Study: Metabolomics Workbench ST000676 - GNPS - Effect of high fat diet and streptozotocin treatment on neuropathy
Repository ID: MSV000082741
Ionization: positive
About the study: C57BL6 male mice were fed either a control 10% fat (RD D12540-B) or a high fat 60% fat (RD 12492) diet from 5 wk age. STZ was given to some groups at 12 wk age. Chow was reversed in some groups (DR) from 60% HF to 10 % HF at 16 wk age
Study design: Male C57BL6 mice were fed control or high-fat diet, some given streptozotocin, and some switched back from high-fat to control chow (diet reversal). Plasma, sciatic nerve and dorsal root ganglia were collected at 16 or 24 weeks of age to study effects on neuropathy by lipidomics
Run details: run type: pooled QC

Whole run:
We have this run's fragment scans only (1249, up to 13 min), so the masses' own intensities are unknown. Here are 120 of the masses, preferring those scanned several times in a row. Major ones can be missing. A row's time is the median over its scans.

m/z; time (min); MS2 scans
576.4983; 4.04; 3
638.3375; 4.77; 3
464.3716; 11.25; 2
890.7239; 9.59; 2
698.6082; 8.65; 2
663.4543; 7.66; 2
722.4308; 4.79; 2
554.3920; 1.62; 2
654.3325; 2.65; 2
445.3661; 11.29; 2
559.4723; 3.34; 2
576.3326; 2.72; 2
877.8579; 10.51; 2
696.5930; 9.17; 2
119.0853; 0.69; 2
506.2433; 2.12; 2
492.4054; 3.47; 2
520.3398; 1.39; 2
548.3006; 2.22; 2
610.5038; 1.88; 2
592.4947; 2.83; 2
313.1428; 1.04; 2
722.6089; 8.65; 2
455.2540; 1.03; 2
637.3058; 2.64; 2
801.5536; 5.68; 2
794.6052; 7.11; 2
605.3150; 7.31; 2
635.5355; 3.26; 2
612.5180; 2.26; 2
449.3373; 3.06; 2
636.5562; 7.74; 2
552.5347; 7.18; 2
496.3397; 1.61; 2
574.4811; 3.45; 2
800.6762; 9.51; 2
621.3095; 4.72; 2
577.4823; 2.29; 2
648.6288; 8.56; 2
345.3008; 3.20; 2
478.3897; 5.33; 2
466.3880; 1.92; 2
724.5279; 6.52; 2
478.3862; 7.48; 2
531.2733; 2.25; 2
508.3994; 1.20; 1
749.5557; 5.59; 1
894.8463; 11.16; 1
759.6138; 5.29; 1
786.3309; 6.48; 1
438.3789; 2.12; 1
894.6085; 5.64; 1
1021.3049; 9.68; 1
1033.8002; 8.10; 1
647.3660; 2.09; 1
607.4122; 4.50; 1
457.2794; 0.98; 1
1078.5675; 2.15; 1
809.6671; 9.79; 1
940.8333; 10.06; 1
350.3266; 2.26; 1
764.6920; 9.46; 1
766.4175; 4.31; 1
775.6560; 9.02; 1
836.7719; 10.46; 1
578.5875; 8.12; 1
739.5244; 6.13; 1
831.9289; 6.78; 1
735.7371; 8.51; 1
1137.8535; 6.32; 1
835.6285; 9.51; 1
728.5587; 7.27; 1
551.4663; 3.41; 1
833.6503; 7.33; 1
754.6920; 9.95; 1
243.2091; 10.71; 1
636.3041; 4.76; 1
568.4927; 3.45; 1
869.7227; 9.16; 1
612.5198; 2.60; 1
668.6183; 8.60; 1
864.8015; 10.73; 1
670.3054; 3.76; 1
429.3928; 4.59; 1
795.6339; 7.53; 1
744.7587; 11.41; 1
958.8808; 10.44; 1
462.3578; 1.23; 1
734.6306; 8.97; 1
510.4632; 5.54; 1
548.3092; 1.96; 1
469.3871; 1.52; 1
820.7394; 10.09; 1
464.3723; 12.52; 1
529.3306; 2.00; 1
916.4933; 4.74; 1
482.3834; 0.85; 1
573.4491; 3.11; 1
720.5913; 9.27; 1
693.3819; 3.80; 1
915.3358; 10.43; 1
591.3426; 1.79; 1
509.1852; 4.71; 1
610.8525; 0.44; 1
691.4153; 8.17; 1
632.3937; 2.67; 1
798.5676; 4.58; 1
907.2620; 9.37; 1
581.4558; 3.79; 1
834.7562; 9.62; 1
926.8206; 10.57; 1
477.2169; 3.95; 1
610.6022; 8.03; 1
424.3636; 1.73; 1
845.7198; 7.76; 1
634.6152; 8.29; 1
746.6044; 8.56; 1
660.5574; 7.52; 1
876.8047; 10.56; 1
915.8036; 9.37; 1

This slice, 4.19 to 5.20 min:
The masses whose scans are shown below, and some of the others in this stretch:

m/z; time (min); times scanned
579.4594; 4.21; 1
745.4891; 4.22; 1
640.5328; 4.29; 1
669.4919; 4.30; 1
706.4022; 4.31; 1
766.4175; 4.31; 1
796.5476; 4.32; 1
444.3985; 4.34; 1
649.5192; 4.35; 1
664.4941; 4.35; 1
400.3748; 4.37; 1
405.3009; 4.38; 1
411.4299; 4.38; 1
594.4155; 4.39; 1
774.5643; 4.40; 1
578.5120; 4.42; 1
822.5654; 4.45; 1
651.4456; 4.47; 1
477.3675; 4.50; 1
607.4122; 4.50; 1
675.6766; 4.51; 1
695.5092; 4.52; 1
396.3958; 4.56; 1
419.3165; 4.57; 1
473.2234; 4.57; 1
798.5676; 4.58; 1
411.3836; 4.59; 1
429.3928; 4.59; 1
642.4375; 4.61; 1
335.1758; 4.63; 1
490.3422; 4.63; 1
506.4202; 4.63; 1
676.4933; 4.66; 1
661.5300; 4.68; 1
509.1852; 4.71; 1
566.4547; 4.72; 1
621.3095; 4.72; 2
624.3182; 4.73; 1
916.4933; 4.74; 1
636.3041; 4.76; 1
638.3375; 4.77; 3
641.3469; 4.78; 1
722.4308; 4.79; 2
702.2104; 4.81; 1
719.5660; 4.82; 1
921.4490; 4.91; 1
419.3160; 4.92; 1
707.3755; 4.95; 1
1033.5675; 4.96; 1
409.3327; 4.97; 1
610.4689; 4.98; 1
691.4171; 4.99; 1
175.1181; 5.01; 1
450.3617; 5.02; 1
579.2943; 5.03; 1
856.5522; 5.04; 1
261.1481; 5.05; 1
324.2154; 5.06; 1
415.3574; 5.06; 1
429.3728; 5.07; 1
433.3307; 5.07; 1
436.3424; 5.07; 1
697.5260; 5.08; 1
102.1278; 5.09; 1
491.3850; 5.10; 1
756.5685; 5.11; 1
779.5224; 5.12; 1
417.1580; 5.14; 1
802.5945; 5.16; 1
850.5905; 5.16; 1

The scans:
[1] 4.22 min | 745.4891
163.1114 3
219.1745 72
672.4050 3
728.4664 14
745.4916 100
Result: Tentatively CC(C)(C)c1cc(Cn2c(=O)n(Cc3cc(C(C)(C)C)c(O)c(C(C)(C)C)c3)c(=O)n(Cc3cc(C(C)(C)C)c(O)c(C(C)(C)C)c3)c2=O)ccc1O (C44H61N3O6, [M+NH4]+). Estimated probability 0.67. Likely class: Benzene and substituted derivatives.
Annotated peaks: 163.1114: C11H15O+; 219.1745: C15H23O+; 728.4664: C44H62N3O6+ (NH3 lost); 745.4916: C44H65N4O6+ precursor
Chance of each structure for C44H61N3O6 [M+NH4]+: CC(C)(C)c1cc(Cn2c(=O)n(Cc3cc(C(C)(C)C)c(O)c(C(C)(C)C)c3)c(=O)n(Cc3cc(C(C)(C)C)c(O)c(C(C)(C)C)c3)c2=O)ccc1O: 0.67; not listed: 0.33

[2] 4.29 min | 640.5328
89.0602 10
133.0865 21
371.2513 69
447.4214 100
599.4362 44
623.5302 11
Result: Ion formula probably C34H74NO9+. A better scan would help confirm this.

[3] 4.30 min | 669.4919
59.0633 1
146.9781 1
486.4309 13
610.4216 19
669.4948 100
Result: A weak lead: SM 30:1;O2, C35H71N2O6P, [M+Na]+. Estimated probability 0.54.
Annotated peaks: 610.4216: C32H62NNaO6P+ (C3H9N lost); 669.4948: C35H71N2NaO6P+ precursor

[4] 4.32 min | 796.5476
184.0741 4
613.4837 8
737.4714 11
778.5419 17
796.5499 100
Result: Ion formula probably C44H79NO9P+. Estimated probability 0.58.
Annotated peaks: 184.0741: C5H15NO4P+; 737.4714: C41H70O9P+ (C3H9N lost); 778.5419: C44H77NO8P+ (H2O lost); 796.5499: C44H79NO9P+ precursor

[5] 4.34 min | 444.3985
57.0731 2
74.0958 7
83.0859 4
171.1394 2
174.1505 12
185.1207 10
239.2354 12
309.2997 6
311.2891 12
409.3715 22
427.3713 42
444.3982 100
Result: Neutral losses: NH3 to 427.3713. Small ions: 83.0859 C6H11+, 74.0958 C4H12N+.

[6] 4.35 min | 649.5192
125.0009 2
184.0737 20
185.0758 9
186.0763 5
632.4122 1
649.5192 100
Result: Likely the lipid SM 30:1;O2 (C35H71N2O6P, [M+H]+). The selected precursor is its M+2 isotope peak. Estimated probability 0.85.

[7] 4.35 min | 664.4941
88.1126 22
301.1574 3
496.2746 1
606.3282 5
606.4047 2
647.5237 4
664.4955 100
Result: Ion formula probably C35H71NO8P+. A better scan would help confirm this. Estimated probability 0.68.

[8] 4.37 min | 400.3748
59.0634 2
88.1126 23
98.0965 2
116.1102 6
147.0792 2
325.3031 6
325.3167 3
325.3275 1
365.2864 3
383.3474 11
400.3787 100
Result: Neutral losses: NH3 to 383.3474. Small ions: 98.0965 C6H12N+, 88.1126 C5H14N+.

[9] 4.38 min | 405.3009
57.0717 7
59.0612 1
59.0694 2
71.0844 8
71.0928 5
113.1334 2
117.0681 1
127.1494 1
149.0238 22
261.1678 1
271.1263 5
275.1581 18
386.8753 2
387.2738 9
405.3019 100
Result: The ion is C25H41O4+. A better scan would help confirm this.

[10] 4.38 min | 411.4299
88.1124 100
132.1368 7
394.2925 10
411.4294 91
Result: Ion formula probably C26H55N2O+. Estimated probability 0.74. Likely class: Fatty Acyls. A better scan would help confirm this.
Annotated peaks: 88.1124: C5H14N+; 411.4294: C26H55N2O+ precursor
Chance of each structure for C26H55N2O [M]+: dimethyl-[3-(octadecanoylamino)propyl]-propylazanium, CCCCCCCCCCCCCCCCCC(=O)NCCC[N+](C)(C)CCC: 0.23; diethyl-methyl-[3-(octadecanoylamino)propyl]azanium, CCCCCCCCCCCCCCCCCC(=O)NCCC[N+](C)(CC)CC: 0.10; CCCCCCCCCCCCCCCCCC(=O)NC(CC)[N+](C)(C)CCC (in silico): 0.03; not listed: 0.64

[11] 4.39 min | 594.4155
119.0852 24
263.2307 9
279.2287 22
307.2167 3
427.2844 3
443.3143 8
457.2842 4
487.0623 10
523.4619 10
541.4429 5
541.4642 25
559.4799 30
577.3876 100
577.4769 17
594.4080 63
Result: Neutral losses: NH3 to 577.3876. Small ions: 119.0852 C9H11+.

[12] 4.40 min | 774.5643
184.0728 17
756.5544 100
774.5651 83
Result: Likely the lipid PC 34:2;O (C42H80NO9P, [M+H]+). Estimated probability 0.80.
Annotated peaks: 184.0728: C5H15NO4P+; 756.5544: C42H79NO8P+ (H2O lost); 774.5651: C42H81NO9P+ precursor

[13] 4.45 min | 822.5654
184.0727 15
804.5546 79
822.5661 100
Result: Likely the lipid PC 38:6;O (C46H80NO9P, [M+H]+). Estimated probability 0.83.
Annotated peaks: 184.0727: C5H15NO4P+; 804.5546: C46H79NO8P+ (H2O lost); 822.5661: C46H81NO9P+ precursor

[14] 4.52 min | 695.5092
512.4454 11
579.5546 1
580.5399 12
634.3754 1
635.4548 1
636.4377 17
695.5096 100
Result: [M+Na]+ of SM 32:2;O2, C37H73N2O6P. Estimated probability 0.96.
Annotated peaks: 636.4377: C34H64NNaO6P+ (C3H9N lost); 695.5096: C37H73N2NaO6P+ precursor

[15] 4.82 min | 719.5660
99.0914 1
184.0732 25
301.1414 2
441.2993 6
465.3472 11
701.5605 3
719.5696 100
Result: Likely formula C39H79N2O7P ([M+H]+, ion C39H80N2O7P+). Estimated probability 0.89.
Annotated peaks: 99.0914: C5H11N2+; 184.0732: C5H15NO4P+; 301.1414: C11H26O7P+; 441.2993: C21H46O7P+; 465.3472: C23H50N2O5P+; 701.5605: C39H78N2O6P+ (H2O lost); 719.5696: C39H80N2O7P+ precursor

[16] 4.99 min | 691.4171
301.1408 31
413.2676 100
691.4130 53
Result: Ion formula probably C40H60NaO8+. Estimated probability 0.78.
Annotated peaks: 301.1408: C16H22NaO4+; 691.4130: C40H60NaO8+ precursor

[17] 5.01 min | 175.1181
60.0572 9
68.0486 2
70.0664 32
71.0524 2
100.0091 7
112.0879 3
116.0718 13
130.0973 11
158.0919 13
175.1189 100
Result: The ion is C6H15N4O2+. A better scan would help confirm this.

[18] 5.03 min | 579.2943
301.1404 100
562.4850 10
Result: The ion is C32H44NaO8+. A better scan would help confirm this. Estimated probability 0.92.
Annotated peaks: 301.1404: C16H22NaO4+

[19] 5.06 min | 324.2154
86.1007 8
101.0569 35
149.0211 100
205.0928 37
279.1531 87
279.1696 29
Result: Ion formula probably C18H30NO4+. A better scan would help confirm this.

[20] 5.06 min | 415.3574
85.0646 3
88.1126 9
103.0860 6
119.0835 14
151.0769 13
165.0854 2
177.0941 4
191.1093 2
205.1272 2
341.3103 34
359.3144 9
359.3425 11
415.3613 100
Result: Small ions: 103.0860 C4H11N2O+, 88.1126 C5H14N+.

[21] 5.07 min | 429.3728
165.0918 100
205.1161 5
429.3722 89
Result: Ion formula probably C29H49O2+. A better scan would help confirm this. Estimated probability 0.82.
Annotated peaks: 165.0918: C10H13O2+; 429.3722: C29H49O2+ precursor

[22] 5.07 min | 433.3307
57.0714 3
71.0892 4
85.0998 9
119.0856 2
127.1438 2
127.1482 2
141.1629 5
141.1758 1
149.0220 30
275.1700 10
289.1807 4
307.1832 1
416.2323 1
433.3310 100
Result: The ion is C27H45O4+. A better scan would help confirm this.

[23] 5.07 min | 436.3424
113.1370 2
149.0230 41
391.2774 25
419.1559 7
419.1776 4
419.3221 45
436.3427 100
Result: The ion is C26H46NO4+. A better scan would help confirm this.

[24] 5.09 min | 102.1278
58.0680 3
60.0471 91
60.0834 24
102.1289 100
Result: Ion formula probably C6H16N+.

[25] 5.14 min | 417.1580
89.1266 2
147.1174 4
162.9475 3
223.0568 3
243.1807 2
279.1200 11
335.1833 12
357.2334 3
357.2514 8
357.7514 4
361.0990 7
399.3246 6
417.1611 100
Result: The ion is C19H31O6P2+. A better scan would help confirm this.

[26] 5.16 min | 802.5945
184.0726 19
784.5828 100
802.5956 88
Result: Likely the lipid PC 36:2;O (C44H84NO9P, [M+H]+). A better scan would help confirm this. Estimated probability 0.74.
Annotated peaks: 184.0726: C5H15NO4P+; 784.5828: C44H83NO8P+ (H2O lost); 802.5956: C44H85NO9P+ precursor

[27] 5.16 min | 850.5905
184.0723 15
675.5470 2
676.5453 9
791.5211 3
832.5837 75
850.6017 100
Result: Ion formula probably C48H85NO9P+. A better scan would help confirm this. Estimated probability 0.51.
Annotated peaks: 184.0723: C5H15NO4P+; 676.5453: C41H75NO4P+; 832.5837: C48H83NO8P+ (H2O lost); 850.6017: C48H85NO9P+ precursor

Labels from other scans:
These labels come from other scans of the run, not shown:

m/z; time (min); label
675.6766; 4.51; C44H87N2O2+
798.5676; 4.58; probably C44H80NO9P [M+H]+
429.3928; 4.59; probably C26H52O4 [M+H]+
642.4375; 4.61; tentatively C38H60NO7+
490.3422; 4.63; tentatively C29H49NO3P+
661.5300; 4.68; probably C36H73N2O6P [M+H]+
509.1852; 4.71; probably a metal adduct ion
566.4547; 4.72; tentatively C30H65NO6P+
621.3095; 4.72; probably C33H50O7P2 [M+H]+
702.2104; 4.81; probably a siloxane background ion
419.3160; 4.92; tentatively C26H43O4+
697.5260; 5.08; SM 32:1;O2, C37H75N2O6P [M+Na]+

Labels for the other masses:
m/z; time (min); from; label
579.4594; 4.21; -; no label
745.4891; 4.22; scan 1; tentatively CC(C)(C)c1cc(Cn2c(=O)n(Cc3cc(C(C)(C)C)c(O)c(C(C)(C)C)c3)c(=O)n(Cc3cc(C(C)(C)C)c(O)c(C(C)(C)C)c3)c2=O)ccc1O, C44H61N3O6 [M+NH4]+, usually a lab contaminant
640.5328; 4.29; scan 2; tentatively C34H74NO9+
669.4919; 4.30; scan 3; tentatively SM 30:1;O2, C35H71N2O6P [M+Na]+
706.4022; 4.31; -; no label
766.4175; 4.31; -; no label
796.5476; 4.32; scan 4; tentatively C44H79NO9P+
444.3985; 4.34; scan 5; no label
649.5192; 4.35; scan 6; perhaps an isotope peak of C35H72N2O6P+
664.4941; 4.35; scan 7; tentatively C35H71NO8P+
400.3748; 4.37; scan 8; no label
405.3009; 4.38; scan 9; probably C25H41O4+
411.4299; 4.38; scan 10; tentatively C26H55N2O+
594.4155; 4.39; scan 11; no label
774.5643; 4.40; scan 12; likely PC 34:2;O, C42H80NO9P [M+H]+
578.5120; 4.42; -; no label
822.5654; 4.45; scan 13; likely PC 38:6;O, C46H80NO9P [M+H]+
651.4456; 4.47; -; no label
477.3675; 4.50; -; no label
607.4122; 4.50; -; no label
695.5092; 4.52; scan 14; SM 32:2;O2, C37H73N2O6P [M+Na]+
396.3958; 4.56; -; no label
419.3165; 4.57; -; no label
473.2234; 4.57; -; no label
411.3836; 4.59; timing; probably [M+H-H2O]+ of the molecule that gives 429.3928 (C26H52O4)
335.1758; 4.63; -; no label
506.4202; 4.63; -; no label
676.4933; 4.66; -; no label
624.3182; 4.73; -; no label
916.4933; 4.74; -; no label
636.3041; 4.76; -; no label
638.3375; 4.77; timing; probably [M+NH4]+ of the molecule that gives 621.3095 (C33H50O7P2)
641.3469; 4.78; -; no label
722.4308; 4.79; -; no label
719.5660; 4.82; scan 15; probably C39H79N2O7P [M+H]+
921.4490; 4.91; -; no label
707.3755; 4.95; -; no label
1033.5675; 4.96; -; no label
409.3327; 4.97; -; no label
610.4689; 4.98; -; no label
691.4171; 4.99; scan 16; tentatively C40H60NaO8+
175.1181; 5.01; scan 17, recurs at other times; probably C6H15N4O2+ (perhaps background, or a peak's tail)
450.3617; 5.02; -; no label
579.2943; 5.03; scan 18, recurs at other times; probably C32H44NaO8+ (perhaps background, or a peak's tail)
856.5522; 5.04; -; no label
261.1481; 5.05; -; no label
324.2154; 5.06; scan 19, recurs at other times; tentatively C18H30NO4+ (perhaps background, or a peak's tail)
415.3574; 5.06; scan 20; no label
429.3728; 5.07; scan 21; tentatively C29H49O2+
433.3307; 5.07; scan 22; probably C27H45O4+
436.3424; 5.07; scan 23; probably C26H46NO4+
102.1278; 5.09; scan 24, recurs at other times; tentatively C6H16N+ (perhaps background, or a peak's tail)
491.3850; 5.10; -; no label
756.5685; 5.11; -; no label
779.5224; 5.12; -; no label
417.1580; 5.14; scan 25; probably C19H31O6P2+
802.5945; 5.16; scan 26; likely PC 36:2;O, C44H84NO9P [M+H]+
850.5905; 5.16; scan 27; tentatively C48H85NO9P+

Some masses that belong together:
- At 4.59 min, 2 masses probably come from one molecule, C26H52O4: 429.3928 [M+H]+ and 411.3836 [M+H-H2O]+.
- At 4.72 min, 2 masses probably come from one molecule, C33H50O7P2: 621.3095 [M+H]+ and 638.3375 [M+NH4]+.